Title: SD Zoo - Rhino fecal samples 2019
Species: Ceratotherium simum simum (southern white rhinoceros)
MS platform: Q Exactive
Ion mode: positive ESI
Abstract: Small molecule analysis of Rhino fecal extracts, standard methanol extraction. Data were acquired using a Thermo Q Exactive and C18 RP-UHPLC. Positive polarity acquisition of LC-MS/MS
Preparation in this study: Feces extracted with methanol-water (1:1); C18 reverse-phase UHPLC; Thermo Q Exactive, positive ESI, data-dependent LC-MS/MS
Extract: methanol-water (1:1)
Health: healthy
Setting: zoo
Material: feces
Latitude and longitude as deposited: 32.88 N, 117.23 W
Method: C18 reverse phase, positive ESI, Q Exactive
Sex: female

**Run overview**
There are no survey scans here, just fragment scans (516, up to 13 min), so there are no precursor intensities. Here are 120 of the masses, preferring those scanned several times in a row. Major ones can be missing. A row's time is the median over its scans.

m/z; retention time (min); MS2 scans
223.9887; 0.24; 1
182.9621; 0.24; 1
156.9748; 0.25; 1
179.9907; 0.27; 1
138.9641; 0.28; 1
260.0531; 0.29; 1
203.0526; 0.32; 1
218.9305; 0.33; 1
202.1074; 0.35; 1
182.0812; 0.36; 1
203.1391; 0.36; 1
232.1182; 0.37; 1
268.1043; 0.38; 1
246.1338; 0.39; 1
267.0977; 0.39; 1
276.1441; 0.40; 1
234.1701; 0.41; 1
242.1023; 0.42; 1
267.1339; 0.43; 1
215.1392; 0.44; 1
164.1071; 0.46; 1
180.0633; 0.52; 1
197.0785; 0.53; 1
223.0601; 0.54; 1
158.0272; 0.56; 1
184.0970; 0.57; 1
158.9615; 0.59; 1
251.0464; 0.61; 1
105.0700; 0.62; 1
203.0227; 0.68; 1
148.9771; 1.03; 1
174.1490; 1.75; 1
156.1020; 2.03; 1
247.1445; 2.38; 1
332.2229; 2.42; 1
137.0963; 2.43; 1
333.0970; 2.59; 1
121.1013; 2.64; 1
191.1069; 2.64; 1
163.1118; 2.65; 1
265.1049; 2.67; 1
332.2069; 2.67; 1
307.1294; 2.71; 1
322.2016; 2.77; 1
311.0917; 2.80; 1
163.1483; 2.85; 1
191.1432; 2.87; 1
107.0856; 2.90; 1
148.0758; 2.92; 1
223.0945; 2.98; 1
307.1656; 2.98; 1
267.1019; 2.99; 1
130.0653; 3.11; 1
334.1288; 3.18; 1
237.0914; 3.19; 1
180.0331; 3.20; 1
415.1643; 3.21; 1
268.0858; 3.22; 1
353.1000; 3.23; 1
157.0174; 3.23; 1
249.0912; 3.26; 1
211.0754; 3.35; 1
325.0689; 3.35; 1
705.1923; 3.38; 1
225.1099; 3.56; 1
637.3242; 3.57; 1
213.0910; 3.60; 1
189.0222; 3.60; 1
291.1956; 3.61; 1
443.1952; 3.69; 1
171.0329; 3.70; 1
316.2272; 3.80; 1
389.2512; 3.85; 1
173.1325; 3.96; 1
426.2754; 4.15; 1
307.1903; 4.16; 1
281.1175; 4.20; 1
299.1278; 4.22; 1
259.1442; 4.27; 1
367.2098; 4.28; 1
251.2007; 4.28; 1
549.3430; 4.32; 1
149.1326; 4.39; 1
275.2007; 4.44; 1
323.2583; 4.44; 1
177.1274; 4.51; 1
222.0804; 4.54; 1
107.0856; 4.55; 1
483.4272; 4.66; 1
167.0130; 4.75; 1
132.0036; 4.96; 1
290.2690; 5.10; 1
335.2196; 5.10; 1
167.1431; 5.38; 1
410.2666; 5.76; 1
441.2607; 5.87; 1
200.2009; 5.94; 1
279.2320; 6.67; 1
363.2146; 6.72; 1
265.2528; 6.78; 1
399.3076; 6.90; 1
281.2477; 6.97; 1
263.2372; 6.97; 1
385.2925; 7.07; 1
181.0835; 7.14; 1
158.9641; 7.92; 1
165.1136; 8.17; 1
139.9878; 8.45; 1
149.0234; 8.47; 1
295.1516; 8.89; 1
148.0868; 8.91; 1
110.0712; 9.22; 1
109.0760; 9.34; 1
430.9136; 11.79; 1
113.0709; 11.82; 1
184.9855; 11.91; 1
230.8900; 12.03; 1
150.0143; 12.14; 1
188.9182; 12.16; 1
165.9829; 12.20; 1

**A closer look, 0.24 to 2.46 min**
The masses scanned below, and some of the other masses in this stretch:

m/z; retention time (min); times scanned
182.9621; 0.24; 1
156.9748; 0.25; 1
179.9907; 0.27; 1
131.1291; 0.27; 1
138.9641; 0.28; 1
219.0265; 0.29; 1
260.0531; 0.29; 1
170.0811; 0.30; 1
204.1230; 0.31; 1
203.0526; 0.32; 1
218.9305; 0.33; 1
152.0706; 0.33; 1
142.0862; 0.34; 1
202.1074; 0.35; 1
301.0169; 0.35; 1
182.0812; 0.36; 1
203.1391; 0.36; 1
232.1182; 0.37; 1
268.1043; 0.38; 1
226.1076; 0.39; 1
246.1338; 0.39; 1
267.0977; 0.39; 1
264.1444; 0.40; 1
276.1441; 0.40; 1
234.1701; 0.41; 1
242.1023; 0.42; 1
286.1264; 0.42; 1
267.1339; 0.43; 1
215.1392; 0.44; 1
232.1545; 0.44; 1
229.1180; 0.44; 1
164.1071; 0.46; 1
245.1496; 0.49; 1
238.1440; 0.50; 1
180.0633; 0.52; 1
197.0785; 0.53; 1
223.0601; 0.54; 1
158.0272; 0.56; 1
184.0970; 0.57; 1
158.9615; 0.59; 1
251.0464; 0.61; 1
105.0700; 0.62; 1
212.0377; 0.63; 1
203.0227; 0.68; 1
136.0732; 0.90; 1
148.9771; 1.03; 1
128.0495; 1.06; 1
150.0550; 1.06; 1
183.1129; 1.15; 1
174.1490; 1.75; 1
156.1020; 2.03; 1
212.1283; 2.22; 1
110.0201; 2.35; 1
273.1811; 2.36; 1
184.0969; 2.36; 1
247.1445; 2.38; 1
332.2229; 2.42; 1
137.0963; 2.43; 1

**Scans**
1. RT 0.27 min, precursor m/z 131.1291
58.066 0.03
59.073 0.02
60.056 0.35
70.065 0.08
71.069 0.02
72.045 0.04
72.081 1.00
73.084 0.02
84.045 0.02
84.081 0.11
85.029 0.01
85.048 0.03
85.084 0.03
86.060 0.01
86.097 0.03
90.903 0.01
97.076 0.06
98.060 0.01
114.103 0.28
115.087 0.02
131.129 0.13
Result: Agmatine, C5H14N4, [M+H]+, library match (level 2). SMILES N=C(N)NCCCCN. Class: Organic nitrogen compounds > Organonitrogen compounds.
Assigned peaks: 72.081 C4H10N+ (piece *CCCCN); 114.103 C5H12N3+ (NH3 lost); 131.129 C5H15N4+ (precursor)

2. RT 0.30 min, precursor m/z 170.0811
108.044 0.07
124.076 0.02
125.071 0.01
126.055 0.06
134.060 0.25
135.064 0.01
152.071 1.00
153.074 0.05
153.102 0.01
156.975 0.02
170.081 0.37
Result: [M+H]+ of C8H11NO3, probably pyridoxine, Cc1ncc(CO)c(CO)c1O. Confidence 0.80.
Assigned peaks: 108.044 C6H6NO+ (C2H6O2 lost); 126.055 C6H8NO2+ (C2H4O lost); 134.060 C8H8NO+ (2 H2O lost); 152.071 C8H10NO2+ (H2O lost); 170.081 C8H12NO3+ (precursor)
Structure candidates for C8H11NO3 [M+H]+, most likely first: pyridoxine, Cc1ncc(CO)c(CO)c1O, p=0.80; something else, p=0.20

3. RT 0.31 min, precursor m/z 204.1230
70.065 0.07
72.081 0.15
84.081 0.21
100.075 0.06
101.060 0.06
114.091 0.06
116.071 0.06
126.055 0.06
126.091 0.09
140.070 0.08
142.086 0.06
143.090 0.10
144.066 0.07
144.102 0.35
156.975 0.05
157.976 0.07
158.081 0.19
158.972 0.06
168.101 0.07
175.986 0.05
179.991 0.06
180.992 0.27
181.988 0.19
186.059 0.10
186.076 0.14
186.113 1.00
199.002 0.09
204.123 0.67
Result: The ion is C9H18NO4+. Confidence 0.99.
Assigned peaks: 70.065 C4H8N+; 72.081 C4H10N+; 84.081 C5H10N+; 100.075 C5H10NO+; 101.060 C5H9O2+; 114.091 C6H12NO+ (C3H6O3 lost); 116.071 C5H10NO2+ (C4H8O2 lost); 126.055 C6H8NO2+; 126.091 C7H12NO+ (C2H6O3 lost); 140.070 C7H10NO2+; 142.086 C7H12NO2+ (C2H6O2 lost); 144.066 C6H10NO3+ (C3H8O lost); 144.102 C7H14NO2+ (C2H4O2 lost); 158.081 C7H12NO3+ (C2H6O lost); 168.101 C9H14NO2+ (2 H2O lost); 186.113 C9H16NO3+ (H2O lost); 204.123 C9H18NO4+ (precursor)

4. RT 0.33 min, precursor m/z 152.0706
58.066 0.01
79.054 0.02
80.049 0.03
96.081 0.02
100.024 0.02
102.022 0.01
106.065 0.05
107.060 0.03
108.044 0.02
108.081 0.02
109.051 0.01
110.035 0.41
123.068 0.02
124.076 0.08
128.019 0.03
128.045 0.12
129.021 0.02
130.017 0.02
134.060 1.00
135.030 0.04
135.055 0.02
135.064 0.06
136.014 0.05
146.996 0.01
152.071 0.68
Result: Comes out with scan 2, and together they fit one molecule, C8H11NO3, as [M+H]+ there and [M+H-H2O]+ here. So this ion is probably C8H10NO2+.
Assigned peaks: 106.065 C7H8N+ (CH2O2 lost); 124.076 C7H10NO+ (CO lost); 134.060 C8H8NO+ (H2O lost); 152.071 C8H10NO2+ (precursor)

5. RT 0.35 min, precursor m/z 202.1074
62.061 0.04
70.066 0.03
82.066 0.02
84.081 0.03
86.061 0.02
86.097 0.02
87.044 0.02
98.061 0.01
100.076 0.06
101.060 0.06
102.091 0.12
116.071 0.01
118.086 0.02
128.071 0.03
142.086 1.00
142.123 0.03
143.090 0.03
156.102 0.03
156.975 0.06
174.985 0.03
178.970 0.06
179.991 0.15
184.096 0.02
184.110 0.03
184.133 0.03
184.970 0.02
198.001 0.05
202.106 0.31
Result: C9H16NO4+; most likely C9H15NO4 as [M+H]+. No structure assigned. Confidence 0.93.
Assigned peaks: 100.076 C5H10NO+; 101.060 C5H9O2+; 102.091 C5H12NO+; 142.086 C7H12NO2+ (C2H4O2 lost); 202.106 C9H16NO4+ (precursor)

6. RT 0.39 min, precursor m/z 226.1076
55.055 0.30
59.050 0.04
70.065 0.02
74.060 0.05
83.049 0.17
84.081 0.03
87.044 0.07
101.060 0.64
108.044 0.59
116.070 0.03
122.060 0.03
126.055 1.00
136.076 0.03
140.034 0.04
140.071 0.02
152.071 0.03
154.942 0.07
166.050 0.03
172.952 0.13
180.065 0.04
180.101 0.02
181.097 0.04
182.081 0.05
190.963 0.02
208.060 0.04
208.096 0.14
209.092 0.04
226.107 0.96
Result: C11H16NO4+; most likely C11H15NO4 as [M+H]+. No structure assigned. Confidence 0.85.
Assigned peaks: 55.055 C4H7+; 74.060 C3H8NO+; 83.049 C5H7O+; 87.044 C4H7O2+; 101.060 C5H9O2+; 108.044 C6H6NO+; 126.055 C6H8NO2+; 140.034 C6H6NO3+ (C5H10O lost); 182.081 C9H12NO3+ (C2H4O lost); 208.096 C11H14NO3+ (H2O lost); 226.107 C11H16NO4+ (precursor)

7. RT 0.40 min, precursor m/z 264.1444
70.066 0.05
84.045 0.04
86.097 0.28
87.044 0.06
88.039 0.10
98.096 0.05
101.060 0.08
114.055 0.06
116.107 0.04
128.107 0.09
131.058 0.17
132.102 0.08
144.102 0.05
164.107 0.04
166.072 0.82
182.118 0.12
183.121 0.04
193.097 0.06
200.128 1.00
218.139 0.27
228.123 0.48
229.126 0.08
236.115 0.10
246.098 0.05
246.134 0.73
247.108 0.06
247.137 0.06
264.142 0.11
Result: C11H22NO6+; most likely C11H21NO6 as [M+H]+. No structure assigned. Confidence 0.94. Class: Carboxylic acids and derivatives.
Assigned peaks: 70.066 C4H8N+; 86.097 C5H12N+; 87.044 C4H7O2+; 88.039 C3H6NO2+; 98.096 C6H12N+; 101.060 C5H9O2+; 114.055 C5H8NO2+; 128.107 C7H14NO+; 132.102 C6H14NO2+; 144.102 C7H14NO2+; 182.118 C10H16NO2+; 200.128 C10H18NO3+ (CH2O2 + H2O lost); 218.139 C10H20NO4+ (CH2O2 lost); 228.123 C11H18NO4+ (2 H2O lost); 246.134 C11H20NO5+ (H2O lost); 264.142 C11H22NO6+ (precursor)
Structure candidates for C11H21NO6 [M+H]+, most likely first: CC(C)CC(NCC(=O)C(O)C(O)CO)C(=O)O, p=0.19; CC(C)CC(NCC1(O)OCC(O)C1O)C(=O)O (in silico), p=0.06; something else, p=0.75

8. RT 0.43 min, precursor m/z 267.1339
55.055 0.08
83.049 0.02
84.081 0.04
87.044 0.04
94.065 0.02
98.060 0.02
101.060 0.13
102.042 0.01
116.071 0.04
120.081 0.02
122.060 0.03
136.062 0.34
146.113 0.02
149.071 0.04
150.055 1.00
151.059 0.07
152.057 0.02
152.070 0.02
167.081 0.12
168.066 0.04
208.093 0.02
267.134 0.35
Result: The ion is C13H19N2O4+. Another ion of the same compound would help confirm this. Confidence 0.97.
Assigned peaks: 55.055 C4H7+; 84.081 C5H10N+; 87.044 C4H7O2+; 101.060 C5H9O2+; 116.071 C5H10NO2+; 149.071 C8H9N2O+; 150.055 C8H8NO2+; 167.081 C8H11N2O2+; 168.066 C8H10NO3+ (C5H9NO lost); 267.134 C13H19N2O4+ (precursor)

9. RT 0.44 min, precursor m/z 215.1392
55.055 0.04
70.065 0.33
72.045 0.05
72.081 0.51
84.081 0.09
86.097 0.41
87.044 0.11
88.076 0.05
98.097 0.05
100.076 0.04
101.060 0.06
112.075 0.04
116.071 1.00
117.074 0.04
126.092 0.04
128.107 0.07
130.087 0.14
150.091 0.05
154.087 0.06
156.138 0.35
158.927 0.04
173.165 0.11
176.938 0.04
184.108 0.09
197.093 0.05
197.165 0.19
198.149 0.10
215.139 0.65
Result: C10H19N2O3+; most likely C10H18N2O3 as [M+H]+. No structure assigned. Confidence 0.97. Class: Carboxylic acids and derivatives.
Assigned peaks: 70.065 C4H8N+; 72.045 C3H6NO+; 72.081 C4H10N+; 84.081 C5H10N+; 86.097 C5H12N+; 87.044 C4H7O2+; 88.076 C4H10NO+; 98.097 C6H12N+; 100.076 C5H10NO+; 101.060 C5H9O2+; 116.071 C5H10NO2+ (C5H9NO lost); 128.107 C7H14NO+ (C3H5NO2 lost); 130.087 C6H12NO2+ (C4H7NO lost); 150.091 C9H12NO+; 154.087 C8H12NO2+ (C2H7NO lost); 156.138 C9H18NO+ (CHNO2 lost); 215.139 C10H19N2O3+ (precursor)

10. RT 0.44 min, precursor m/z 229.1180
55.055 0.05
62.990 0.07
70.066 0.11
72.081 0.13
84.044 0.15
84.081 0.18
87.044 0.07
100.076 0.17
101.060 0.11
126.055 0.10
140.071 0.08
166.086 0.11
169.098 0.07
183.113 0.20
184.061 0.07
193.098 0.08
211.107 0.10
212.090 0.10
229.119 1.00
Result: The ion is C10H17N2O4+. Confidence 0.97. Class: Carboxylic acids and derivatives.
Assigned peaks: 55.055 C4H7+; 70.066 C4H8N+; 72.081 C4H10N+; 84.044 C4H6NO+; 84.081 C5H10N+; 87.044 C4H7O2+; 100.076 C5H10NO+; 101.060 C5H9O2+; 126.055 C6H8NO2+; 140.071 C7H10NO2+ (C3H7NO2 lost); 166.086 C9H12NO2+ (CH5NO2 lost); 169.098 C8H13N2O2+ (C2H4O2 lost); 183.113 C9H15N2O2+ (CH2O2 lost); 184.061 C8H10NO4+ (C2H7N lost); 211.107 C10H15N2O3+ (H2O lost); 229.119 C10H17N2O4+ (precursor)

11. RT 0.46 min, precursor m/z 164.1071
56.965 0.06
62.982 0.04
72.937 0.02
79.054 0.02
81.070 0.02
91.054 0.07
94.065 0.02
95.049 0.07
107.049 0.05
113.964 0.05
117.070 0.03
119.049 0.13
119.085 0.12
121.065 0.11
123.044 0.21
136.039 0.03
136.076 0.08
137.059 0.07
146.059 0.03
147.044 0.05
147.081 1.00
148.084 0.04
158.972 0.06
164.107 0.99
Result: The ion is C10H14NO+. Confidence 0.99.
Assigned peaks: 91.054 C7H7+ (C3H7NO lost); 95.049 C6H7O+ (C4H7N lost); 107.049 C7H7O+ (C3H7N lost); 119.049 C8H7O+ (C2H7N lost); 119.085 C9H11+ (CH3NO lost); 121.065 C8H9O+ (C2H5N lost); 136.076 C8H10NO+ (C2H4 lost); 147.081 C10H11O+ (NH3 lost); 164.107 C10H14NO+ (precursor)

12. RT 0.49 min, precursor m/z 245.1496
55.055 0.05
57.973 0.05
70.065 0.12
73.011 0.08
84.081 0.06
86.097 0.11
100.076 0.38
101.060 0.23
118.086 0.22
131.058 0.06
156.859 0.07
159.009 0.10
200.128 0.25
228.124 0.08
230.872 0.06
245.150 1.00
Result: The ion is C11H21N2O4+. Confidence 1.00. Class: Carboxylic acids and derivatives.
Assigned peaks: 55.055 C4H7+; 70.065 C4H8N+; 84.081 C5H10N+; 86.097 C5H12N+; 100.076 C5H10NO+; 101.060 C5H9O2+; 118.086 C5H12NO2+; 200.128 C10H18NO3+ (CH3NO lost); 245.150 C11H21N2O4+ (precursor)

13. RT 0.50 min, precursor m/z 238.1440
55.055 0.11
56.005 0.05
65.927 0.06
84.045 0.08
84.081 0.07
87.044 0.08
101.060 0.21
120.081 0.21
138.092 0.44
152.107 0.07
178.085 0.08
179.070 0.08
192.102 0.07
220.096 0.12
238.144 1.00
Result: The ion is C13H20NO3+. Confidence 0.99.
Assigned peaks: 55.055 C4H7+; 84.045 C4H6NO+; 84.081 C5H10N+; 87.044 C4H7O2+; 101.060 C5H9O2+; 120.081 C8H10N+; 138.092 C8H12NO+; 152.107 C9H14NO+ (C4H6O2 lost); 179.070 C10H11O3+ (C3H9N lost); 192.102 C11H14NO2+ (C2H6O lost); 238.144 C13H20NO3+ (precursor)
Structure candidates for C13H19NO3 [M+H]+, most likely first: 7-Angelylretronecine, CC=C(C)C(=O)OC1CCN2CC=C(CO)C12, p=0.38; CC=C(C)C(=O)OCC1=CCN2CCC(O)C12, p=0.07; CC=C(C)C(=O)OCC1=CCN2CC(O)CC12, p=0.06; CC=C(C)C(=O)OC1CC2C(CO)=CCN2C1, p=0.05; something else, p=0.44

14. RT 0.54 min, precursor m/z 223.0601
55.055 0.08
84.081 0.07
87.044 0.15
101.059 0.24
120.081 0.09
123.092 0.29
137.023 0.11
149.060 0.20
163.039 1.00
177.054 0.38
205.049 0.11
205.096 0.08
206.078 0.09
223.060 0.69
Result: The ion is C11H11O5+. Confidence 1.00.
Assigned peaks: 55.055 C4H7+; 87.044 C4H7O2+; 137.023 C7H5O3+ (C4H6O2 lost); 149.060 C9H9O2+ (C2H2O3 lost); 163.039 C9H7O3+ (C2H4O2 lost); 177.054 C10H9O3+ (CH2O2 lost); 205.049 C11H9O4+ (H2O lost); 223.060 C11H11O5+ (precursor)

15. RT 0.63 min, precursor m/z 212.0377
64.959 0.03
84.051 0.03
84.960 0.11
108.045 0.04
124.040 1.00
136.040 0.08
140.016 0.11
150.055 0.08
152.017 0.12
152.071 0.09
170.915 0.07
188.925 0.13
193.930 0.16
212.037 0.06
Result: Best ion formula, uncertain: C9H10NO3S+. Confidence 0.65.
Assigned peaks: 124.040 C6H6NO2+ (C3H4OS lost); 136.040 C7H6NO2+ (C2H4OS lost); 140.016 C6H6NOS+ (C3H4O2 lost); 150.055 C8H8NO2+ (CH2OS lost); 152.017 C7H6NOS+ (C2H4O2 lost); 152.071 C8H10NO2+ (COS lost); 212.037 C9H10NO3S+ (precursor)

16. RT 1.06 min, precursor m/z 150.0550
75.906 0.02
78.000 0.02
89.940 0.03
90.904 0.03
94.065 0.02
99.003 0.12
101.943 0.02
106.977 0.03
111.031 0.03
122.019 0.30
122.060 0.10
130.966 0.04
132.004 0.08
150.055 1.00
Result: The ion is C8H8NO2+.

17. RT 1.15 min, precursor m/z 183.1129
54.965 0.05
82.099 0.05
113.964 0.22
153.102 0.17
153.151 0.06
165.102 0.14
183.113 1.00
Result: The ion is C9H15N2O2+. A better scan would help confirm this.

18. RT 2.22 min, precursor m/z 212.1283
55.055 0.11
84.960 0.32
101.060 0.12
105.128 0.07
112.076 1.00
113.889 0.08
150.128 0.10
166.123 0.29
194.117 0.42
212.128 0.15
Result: The ion is C11H18NO3+. Confidence 1.00.
Assigned peaks: 55.055 C4H7+; 101.060 C5H9O2+; 112.076 C6H10NO+; 150.128 C10H16N+ (CH2O3 lost); 166.123 C10H16NO+ (CH2O2 lost); 194.117 C11H16NO2+ (H2O lost); 212.128 C11H18NO3+ (precursor)

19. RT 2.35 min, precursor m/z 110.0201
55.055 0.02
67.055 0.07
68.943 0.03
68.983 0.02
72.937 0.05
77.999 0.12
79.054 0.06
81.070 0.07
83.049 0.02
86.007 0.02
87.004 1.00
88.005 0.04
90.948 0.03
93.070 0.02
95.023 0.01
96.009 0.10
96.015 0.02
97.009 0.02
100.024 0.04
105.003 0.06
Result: Reads as inorganic or metal-containing ion. A better scan would help confirm this. Confidence 0.90.

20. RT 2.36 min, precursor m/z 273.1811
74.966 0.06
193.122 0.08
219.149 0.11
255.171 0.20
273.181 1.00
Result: Best ion formula, uncertain: C13H25N2O4+. Confidence 0.79.
Assigned peaks: 193.122 C12H17O2+; 219.149 C13H19N2O+ (3 H2O lost); 255.171 C13H23N2O3+ (H2O lost); 273.181 C13H25N2O4+ (precursor)

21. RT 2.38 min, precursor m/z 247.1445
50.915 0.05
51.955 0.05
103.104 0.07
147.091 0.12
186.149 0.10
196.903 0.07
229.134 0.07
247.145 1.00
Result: Best ion formula, uncertain: C14H19N2O2+.

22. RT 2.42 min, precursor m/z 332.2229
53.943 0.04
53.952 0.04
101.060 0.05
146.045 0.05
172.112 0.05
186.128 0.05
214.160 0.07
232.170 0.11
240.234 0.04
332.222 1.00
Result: Best ion formula, uncertain: C20H30NO3+. A better scan would help confirm this. Confidence 0.80.
Assigned peaks: 101.060 C5H9O2+; 172.112 C12H14N+; 186.128 C13H16N+; 232.170 C15H22NO+; 332.222 C20H30NO3+ (precursor)

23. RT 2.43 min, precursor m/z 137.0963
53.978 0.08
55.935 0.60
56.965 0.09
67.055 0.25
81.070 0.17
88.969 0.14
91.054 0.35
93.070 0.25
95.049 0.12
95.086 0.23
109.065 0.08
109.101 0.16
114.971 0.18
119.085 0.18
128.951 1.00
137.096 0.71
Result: The ion is C9H13O+.

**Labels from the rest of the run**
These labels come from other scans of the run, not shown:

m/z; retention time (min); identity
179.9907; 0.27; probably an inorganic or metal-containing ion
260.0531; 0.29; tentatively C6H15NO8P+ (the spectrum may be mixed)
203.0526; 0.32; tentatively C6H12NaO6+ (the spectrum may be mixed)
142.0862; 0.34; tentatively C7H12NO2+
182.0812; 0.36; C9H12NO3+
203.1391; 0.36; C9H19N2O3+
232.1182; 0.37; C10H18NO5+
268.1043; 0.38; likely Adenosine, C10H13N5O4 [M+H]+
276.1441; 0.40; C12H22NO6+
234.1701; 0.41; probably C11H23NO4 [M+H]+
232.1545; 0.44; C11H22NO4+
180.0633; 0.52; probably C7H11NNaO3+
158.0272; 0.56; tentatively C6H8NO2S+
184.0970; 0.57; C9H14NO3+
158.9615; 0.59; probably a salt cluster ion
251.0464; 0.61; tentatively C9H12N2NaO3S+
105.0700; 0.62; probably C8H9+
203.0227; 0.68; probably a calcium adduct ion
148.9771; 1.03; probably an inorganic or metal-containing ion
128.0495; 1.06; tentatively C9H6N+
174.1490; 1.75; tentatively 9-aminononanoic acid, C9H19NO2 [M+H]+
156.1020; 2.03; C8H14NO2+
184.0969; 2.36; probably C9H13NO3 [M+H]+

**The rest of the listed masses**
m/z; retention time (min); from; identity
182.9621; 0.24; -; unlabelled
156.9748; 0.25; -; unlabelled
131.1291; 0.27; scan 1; putatively Agmatine, C5H14N4 [M+H]+
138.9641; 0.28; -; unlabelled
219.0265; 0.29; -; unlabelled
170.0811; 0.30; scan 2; likely pyridoxine, C8H11NO3 [M+H]+
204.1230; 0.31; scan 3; C9H18NO4+
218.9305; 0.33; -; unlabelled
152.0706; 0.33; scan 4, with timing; probably [M+H-H2O]+ of the molecule that gives 170.0811 (likely pyridoxine)
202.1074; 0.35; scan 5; probably C9H15NO4 [M+H]+
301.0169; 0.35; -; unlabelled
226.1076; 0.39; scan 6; probably C11H15NO4 [M+H]+
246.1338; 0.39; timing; probably [M+H-H2O]+ of the molecule that gives 264.1444 (C11H21NO6)
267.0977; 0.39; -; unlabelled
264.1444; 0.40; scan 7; probably C11H21NO6 [M+H]+
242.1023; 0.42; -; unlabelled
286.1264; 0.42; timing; probably [M+Na]+ of the molecule that gives 264.1444 (C11H21NO6)
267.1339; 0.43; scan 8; probably C13H19N2O4+
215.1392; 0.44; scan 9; probably C10H18N2O3 [M+H]+
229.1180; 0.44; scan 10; C10H17N2O4+
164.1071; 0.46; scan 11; C10H14NO+
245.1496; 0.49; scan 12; C11H21N2O4+
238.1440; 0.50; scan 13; C13H20NO3+
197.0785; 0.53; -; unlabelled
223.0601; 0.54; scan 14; C11H11O5+
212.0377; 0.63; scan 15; tentatively C9H10NO3S+
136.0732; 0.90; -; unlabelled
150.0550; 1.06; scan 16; probably C8H8NO2+
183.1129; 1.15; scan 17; probably C9H15N2O2+
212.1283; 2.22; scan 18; C11H18NO3+
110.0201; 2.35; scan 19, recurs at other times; probably an inorganic or metal-containing ion (perhaps background, or a peak's tail)
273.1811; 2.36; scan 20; tentatively C13H25N2O4+
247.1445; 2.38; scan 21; tentatively C14H19N2O2+
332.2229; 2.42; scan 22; tentatively C20H30NO3+
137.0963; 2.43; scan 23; probably C9H13O+

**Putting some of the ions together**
- At 0.30 min, 2 masses probably come from one molecule, likely pyridoxine (C8H11NO3): 170.0811 [M+H]+ and 152.0706 [M+H-H2O]+.
- At 0.40 min, 3 masses probably come from one molecule, C11H21NO6: 264.1444 [M+H]+, 286.1264 [M+Na]+ and 246.1338 [M+H-H2O]+.